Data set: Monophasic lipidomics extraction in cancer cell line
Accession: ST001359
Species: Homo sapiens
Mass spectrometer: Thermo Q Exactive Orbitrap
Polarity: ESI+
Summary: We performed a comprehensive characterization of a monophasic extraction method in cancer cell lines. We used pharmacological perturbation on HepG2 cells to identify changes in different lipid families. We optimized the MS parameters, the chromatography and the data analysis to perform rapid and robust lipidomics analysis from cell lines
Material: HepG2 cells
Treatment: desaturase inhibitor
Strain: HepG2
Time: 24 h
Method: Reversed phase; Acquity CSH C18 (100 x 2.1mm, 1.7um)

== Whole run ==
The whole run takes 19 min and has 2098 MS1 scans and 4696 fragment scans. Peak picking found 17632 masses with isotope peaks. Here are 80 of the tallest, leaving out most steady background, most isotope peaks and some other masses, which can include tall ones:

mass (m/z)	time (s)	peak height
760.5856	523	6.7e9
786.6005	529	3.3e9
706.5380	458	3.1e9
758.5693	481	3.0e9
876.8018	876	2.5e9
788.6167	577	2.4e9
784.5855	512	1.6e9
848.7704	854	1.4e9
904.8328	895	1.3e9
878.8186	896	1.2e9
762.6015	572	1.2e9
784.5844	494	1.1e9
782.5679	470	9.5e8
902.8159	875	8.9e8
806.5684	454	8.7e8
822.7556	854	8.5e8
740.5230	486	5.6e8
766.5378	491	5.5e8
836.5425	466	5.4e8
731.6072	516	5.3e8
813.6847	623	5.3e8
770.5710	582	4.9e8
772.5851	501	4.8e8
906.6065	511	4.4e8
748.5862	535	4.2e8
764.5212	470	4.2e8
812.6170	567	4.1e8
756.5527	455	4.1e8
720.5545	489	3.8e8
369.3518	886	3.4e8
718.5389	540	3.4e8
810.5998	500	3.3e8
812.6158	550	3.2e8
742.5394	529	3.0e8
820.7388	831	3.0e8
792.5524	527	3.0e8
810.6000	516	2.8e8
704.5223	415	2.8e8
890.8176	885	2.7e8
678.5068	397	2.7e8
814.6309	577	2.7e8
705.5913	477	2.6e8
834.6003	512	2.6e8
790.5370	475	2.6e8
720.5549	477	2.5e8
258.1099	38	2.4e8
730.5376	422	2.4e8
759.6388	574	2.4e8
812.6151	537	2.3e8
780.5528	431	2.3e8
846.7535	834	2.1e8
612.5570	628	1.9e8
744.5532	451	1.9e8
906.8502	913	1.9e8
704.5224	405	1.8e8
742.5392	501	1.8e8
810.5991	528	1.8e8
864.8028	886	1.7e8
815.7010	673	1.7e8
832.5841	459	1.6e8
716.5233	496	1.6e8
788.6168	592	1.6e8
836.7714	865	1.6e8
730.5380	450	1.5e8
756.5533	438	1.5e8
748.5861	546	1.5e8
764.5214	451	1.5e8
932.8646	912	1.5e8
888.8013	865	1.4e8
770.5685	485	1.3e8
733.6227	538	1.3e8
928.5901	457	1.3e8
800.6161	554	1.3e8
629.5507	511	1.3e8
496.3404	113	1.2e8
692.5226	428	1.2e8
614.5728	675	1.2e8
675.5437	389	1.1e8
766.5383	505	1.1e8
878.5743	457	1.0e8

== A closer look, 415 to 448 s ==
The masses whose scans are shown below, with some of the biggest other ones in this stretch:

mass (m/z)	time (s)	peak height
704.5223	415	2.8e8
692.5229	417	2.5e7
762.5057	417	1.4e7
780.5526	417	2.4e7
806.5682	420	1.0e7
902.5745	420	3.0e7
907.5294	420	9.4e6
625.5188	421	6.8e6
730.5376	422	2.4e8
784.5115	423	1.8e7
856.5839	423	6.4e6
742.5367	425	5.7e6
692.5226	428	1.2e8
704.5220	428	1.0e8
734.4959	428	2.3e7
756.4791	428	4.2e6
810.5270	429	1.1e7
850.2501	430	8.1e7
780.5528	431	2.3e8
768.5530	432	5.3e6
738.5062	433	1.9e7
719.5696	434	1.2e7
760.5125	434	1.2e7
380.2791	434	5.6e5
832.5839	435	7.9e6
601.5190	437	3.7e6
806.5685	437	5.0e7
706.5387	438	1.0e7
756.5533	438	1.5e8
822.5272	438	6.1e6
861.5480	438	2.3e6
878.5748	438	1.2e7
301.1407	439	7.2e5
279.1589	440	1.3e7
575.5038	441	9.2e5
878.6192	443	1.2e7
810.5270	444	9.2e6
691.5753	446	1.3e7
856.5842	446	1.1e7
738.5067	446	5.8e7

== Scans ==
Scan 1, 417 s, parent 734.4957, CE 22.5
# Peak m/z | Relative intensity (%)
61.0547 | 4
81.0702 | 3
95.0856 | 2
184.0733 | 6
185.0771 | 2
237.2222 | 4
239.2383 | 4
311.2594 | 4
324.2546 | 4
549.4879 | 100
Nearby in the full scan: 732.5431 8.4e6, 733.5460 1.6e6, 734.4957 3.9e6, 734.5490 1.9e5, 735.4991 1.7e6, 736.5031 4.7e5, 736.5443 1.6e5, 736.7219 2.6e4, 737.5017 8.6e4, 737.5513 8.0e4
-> phosphatidylserine; PS 32:1; C38H72NO10P; [M+H]+.
Peak assignments: 549.4879: C35H65O4+

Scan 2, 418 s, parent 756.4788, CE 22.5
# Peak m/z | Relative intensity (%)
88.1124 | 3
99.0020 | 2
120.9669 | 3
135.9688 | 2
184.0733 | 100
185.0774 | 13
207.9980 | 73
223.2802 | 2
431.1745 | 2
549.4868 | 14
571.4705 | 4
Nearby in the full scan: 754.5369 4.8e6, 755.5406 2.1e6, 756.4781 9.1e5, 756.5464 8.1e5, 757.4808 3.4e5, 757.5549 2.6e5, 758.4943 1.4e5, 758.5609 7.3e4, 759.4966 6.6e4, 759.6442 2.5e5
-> Comes out with scan 1, and together they fit one molecule, C38H72NO10P, as [M+H]+ there and [M+Na]+ here. The ion is then C38H72NNaO10P+.
Peak assignments: 207.9980: C3H8NNaO6P+

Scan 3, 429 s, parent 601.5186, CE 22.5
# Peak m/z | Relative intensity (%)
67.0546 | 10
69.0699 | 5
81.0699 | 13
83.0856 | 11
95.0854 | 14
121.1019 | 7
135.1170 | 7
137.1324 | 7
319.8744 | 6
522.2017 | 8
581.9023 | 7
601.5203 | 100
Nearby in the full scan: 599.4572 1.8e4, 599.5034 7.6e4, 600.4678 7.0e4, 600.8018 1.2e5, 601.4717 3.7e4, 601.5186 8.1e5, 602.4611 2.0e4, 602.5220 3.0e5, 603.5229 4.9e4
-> Best ion formula, uncertain: C39H69O4+.
Peak assignments: 67.0546: C5H7+; 69.0699: C5H9+; 81.0699: C6H9+; 83.0856: C6H11+; 95.0854: C7H11+; 121.1019: C9H13+; 135.1170: C10H15+; 137.1324: C10H17+; 601.5203: C39H69O4+ precursor

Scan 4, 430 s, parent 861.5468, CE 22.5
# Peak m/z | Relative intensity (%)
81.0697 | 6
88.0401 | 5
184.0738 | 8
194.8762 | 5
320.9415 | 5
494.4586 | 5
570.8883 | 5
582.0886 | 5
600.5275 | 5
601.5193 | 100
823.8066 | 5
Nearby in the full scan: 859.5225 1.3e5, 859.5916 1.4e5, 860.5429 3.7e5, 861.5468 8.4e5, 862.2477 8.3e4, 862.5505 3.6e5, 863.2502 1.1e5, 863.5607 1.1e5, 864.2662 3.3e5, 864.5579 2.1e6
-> Likely formula C45H81O13P ([M+H]+, ion C45H82O13P+). (p = 0.87). Likely class: Glycerophospholipids.
Peak assignments: 81.0697: C6H9+; 601.5193: C39H69O4+

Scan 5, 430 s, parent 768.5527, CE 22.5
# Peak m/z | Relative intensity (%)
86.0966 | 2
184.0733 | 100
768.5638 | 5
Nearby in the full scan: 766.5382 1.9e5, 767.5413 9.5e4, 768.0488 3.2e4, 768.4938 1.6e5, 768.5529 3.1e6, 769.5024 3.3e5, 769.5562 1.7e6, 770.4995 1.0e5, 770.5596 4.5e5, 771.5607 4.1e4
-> Likely formula C43H78NO8P ([M+H]+, ion C43H79NO8P+). (p = 0.82). Likely class: Glycerophospholipids.
Peak assignments: 184.0733: C5H15NO4P+

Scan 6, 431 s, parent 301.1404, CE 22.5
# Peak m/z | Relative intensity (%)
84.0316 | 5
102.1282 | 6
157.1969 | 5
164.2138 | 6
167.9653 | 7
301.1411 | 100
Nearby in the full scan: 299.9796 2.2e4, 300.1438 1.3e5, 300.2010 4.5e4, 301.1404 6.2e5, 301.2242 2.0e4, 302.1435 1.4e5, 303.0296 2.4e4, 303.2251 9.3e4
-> Ion formula C16H22NaO4+; adduct and structure open. This ion alone may not settle the call.

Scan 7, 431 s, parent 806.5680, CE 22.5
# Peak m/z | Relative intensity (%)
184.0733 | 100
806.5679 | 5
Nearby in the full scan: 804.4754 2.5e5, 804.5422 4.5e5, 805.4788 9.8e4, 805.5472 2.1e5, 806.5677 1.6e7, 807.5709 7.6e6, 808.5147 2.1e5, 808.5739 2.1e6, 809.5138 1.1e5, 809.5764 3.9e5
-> Likely formula C46H80NO8P ([M+H]+, ion C46H81NO8P+). (p = 0.88). Likely class: Glycerophospholipids.
Peak assignments: 184.0733: C5H15NO4P+; 806.5679: C46H81NO8P+ precursor

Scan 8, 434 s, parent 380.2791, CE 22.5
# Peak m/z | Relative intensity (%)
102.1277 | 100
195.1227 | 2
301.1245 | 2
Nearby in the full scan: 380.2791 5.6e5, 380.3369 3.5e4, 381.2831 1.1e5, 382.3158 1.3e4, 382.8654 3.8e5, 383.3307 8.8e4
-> Best ion formula, uncertain: C22H38NO4+. (p = 0.66).
Peak assignments: 102.1277: C6H16N+

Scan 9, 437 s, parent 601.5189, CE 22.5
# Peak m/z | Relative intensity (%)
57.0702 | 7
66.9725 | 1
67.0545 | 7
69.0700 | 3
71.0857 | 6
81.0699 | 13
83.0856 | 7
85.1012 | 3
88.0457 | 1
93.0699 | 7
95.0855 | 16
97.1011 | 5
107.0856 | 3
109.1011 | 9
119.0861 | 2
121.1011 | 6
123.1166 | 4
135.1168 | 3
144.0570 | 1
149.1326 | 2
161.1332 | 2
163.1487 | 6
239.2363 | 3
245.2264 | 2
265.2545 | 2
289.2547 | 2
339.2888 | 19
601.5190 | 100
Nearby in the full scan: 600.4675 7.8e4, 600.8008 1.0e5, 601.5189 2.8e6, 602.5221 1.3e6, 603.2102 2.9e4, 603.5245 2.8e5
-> Best ion formula, uncertain: C39H69O4+.
Peak assignments: 57.0702: C4H9+; 67.0545: C5H7+; 69.0700: C5H9+; 71.0857: C5H11+; 81.0699: C6H9+; 83.0856: C6H11+; 85.1012: C6H13+; 93.0699: C7H9+; 95.0855: C7H11+; 97.1011: C7H13+; 107.0856: C8H11+; 109.1011: C8H13+; 119.0861: C9H11+; 121.1011: C9H13+; 123.1166: C9H15+; 135.1168: C10H15+; 149.1326: C11H17+; 161.1332: C12H17+; 163.1487: C12H19+; 239.2363: C16H31O+; 245.2264: C18H29+; 339.2888: C21H39O3+; 601.5190: C39H69O4+ precursor

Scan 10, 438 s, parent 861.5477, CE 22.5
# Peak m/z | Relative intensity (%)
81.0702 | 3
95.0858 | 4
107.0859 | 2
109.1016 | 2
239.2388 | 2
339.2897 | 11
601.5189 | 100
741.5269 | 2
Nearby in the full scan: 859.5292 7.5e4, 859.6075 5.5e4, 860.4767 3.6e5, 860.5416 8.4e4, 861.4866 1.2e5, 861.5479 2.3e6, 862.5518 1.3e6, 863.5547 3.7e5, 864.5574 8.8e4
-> Likely formula C45H81O13P ([M+H]+, ion C45H82O13P+). (p = 0.90).
Peak assignments: 339.2897: C21H39O3+; 601.5189: C39H69O4+

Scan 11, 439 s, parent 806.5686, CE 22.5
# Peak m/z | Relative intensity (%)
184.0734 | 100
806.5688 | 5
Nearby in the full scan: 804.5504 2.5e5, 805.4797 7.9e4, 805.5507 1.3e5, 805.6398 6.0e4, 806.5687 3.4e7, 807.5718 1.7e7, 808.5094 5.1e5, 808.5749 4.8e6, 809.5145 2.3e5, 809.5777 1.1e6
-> Likely formula C46H80NO8P ([M+H]+, ion C46H81NO8P+). (p = 0.88).
Peak assignments: 184.0734: C5H15NO4P+; 806.5688: C46H81NO8P+ precursor

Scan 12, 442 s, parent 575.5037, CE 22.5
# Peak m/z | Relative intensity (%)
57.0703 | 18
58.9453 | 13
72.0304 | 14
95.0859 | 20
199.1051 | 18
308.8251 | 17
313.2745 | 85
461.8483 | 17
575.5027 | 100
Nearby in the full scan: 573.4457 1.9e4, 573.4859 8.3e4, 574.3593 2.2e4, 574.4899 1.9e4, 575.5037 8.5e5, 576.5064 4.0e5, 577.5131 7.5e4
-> Ranked ion formulas (unconfirmed): C37H67O4+ 0.59. Top candidate: [M+H]+ of C37H66O4. If C37H67O4+: peaks explained: 313.2745 C19H37O3+, 95.0859 C7H11+, 57.0703 C4H9+.

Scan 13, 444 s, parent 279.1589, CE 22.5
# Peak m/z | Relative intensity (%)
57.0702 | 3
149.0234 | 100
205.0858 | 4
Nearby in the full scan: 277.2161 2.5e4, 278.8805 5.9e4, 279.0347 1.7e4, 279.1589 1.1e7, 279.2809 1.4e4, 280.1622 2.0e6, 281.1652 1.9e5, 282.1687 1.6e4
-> Likely formula C16H22O4 ([M+H]+, ion C16H23O4+). (p = 0.77).
Candidates for C16H22O4 [M+H]+, with the chance of each: Dibutyl phthalate, CCCCOC(=O)c1ccccc1C(=O)OCCCC (0.44); Diisobutyl phthalate, CC(C)COC(=O)c1ccccc1C(=O)OCC(C)C (0.09); Butyl isobutyl phthalate, CCCCOC(=O)c1ccccc1C(=O)OCC(C)C (0.07); Octyl hydrogen phthalate, CCCCCCCCOC(=O)c1ccccc1C(=O)O (0.06); not listed (0.34)
Peak assignments: 149.0234: C8H5O3+

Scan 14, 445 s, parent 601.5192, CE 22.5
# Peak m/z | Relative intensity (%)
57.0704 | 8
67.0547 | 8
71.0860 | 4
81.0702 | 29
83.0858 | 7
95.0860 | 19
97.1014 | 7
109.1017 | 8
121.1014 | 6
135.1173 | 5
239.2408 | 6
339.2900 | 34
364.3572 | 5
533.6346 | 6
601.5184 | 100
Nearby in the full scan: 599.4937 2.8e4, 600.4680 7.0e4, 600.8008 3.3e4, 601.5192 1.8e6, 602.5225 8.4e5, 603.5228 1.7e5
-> Best ion formula, uncertain: C39H69O4+.
Peak assignments: 57.0704: C4H9+; 67.0547: C5H7+; 71.0860: C5H11+; 81.0702: C6H9+; 83.0858: C6H11+; 95.0860: C7H11+; 97.1014: C7H13+; 109.1017: C8H13+; 121.1014: C9H13+; 135.1173: C10H15+; 339.2900: C21H39O3+; 601.5184: C39H69O4+ precursor

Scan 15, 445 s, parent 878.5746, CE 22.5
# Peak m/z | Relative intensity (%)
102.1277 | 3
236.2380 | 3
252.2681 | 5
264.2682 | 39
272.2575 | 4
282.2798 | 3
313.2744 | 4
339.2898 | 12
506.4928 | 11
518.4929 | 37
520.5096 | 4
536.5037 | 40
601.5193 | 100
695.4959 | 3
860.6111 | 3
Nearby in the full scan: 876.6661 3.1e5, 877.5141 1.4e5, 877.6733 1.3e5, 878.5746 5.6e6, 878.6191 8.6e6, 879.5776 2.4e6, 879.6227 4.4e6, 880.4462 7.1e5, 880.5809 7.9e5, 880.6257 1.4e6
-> This mass peaks at the same time as that of scan 4, and the two masses fit one molecule, C45H81O13P, as [M+H]+ there and [M+NH4]+ here. That would make the ion C45H85NO13P+.
Peak assignments: 252.2681: C17H34N+; 264.2682: C18H34N+; 272.2575: C16H34NO2+; 339.2898: C21H39O3+; 506.4928: C33H64NO2+; 518.4929: C34H64NO2+; 520.5096: C34H66NO2+; 536.5037: C34H66NO3+; 601.5193: C39H69O4+

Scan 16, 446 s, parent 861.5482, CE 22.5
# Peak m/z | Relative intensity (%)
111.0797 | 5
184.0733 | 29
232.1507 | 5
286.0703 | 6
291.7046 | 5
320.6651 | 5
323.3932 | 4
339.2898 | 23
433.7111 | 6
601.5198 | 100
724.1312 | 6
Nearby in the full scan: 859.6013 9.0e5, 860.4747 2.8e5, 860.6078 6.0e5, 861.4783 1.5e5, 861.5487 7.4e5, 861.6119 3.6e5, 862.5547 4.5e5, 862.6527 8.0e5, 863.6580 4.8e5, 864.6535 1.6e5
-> Best ion formula, uncertain: C45H82O13P+. (p = 0.68). Likely class: Glycerophospholipids.
Peak assignments: 111.0797: C7H11O+; 339.2898: C21H39O3+; 601.5198: C39H69O4+

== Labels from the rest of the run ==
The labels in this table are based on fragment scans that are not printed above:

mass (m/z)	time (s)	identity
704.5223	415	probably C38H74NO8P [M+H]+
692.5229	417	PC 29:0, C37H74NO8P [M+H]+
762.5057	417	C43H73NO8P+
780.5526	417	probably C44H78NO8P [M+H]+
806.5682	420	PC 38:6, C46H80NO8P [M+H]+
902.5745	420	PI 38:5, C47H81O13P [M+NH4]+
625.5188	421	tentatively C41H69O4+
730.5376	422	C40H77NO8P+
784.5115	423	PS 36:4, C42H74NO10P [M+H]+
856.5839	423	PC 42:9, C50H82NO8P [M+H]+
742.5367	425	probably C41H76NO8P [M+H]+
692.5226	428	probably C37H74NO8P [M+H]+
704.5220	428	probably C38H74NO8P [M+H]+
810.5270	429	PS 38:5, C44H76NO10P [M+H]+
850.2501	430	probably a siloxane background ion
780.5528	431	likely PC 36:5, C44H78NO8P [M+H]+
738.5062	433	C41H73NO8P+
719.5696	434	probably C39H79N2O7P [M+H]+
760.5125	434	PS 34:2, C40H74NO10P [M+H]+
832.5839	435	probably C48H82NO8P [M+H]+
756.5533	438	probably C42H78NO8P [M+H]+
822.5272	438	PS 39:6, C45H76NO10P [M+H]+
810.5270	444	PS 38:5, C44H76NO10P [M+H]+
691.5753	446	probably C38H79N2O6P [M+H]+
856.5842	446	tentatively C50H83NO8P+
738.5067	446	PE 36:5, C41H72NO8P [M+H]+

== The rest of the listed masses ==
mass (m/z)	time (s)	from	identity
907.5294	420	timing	probably [M+Na]+ of the molecule that gives 902.5745 (PI 38:5)
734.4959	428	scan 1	PS 32:1, C38H72NO10P [M+H]+
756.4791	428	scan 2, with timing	probably [M+Na]+ of the molecule that gives 734.4959 (PS 32:1)
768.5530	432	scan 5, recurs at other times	probably C43H78NO8P [M+H]+ (perhaps background, or a peak's tail)
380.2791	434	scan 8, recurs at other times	tentatively C22H38NO4+ (perhaps background, or a peak's tail)
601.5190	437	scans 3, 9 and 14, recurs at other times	tentatively C39H69O4+ (perhaps background, or a peak's tail)
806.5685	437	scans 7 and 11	probably C46H80NO8P [M+H]+
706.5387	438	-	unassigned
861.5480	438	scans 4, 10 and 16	probably C45H81O13P [M+H]+
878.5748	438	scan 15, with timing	probably [M+NH4]+ of the molecule that gives 861.5480 (C45H81O13P)
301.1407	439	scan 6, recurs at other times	probably C16H22NaO4+ (perhaps background, or a peak's tail)
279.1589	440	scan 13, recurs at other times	probably C16H22O4 [M+H]+ (perhaps background, or a peak's tail)
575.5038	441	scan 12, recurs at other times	unassigned (perhaps background, or a peak's tail)
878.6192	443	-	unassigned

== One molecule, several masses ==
- At 420 s, 2 masses probably come from one molecule, PI 38:5 (C47H81O13P): 902.5745 [M+NH4]+ and 907.5294 [M+Na]+.
- At 428 s, 2 masses probably come from one molecule, PS 32:1 (C38H72NO10P): 734.4959 [M+H]+ and 756.4791 [M+Na]+.
- At 438 s, 2 masses probably come from one molecule, C45H81O13P: 861.5480 [M+H]+ and 878.5748 [M+NH4]+.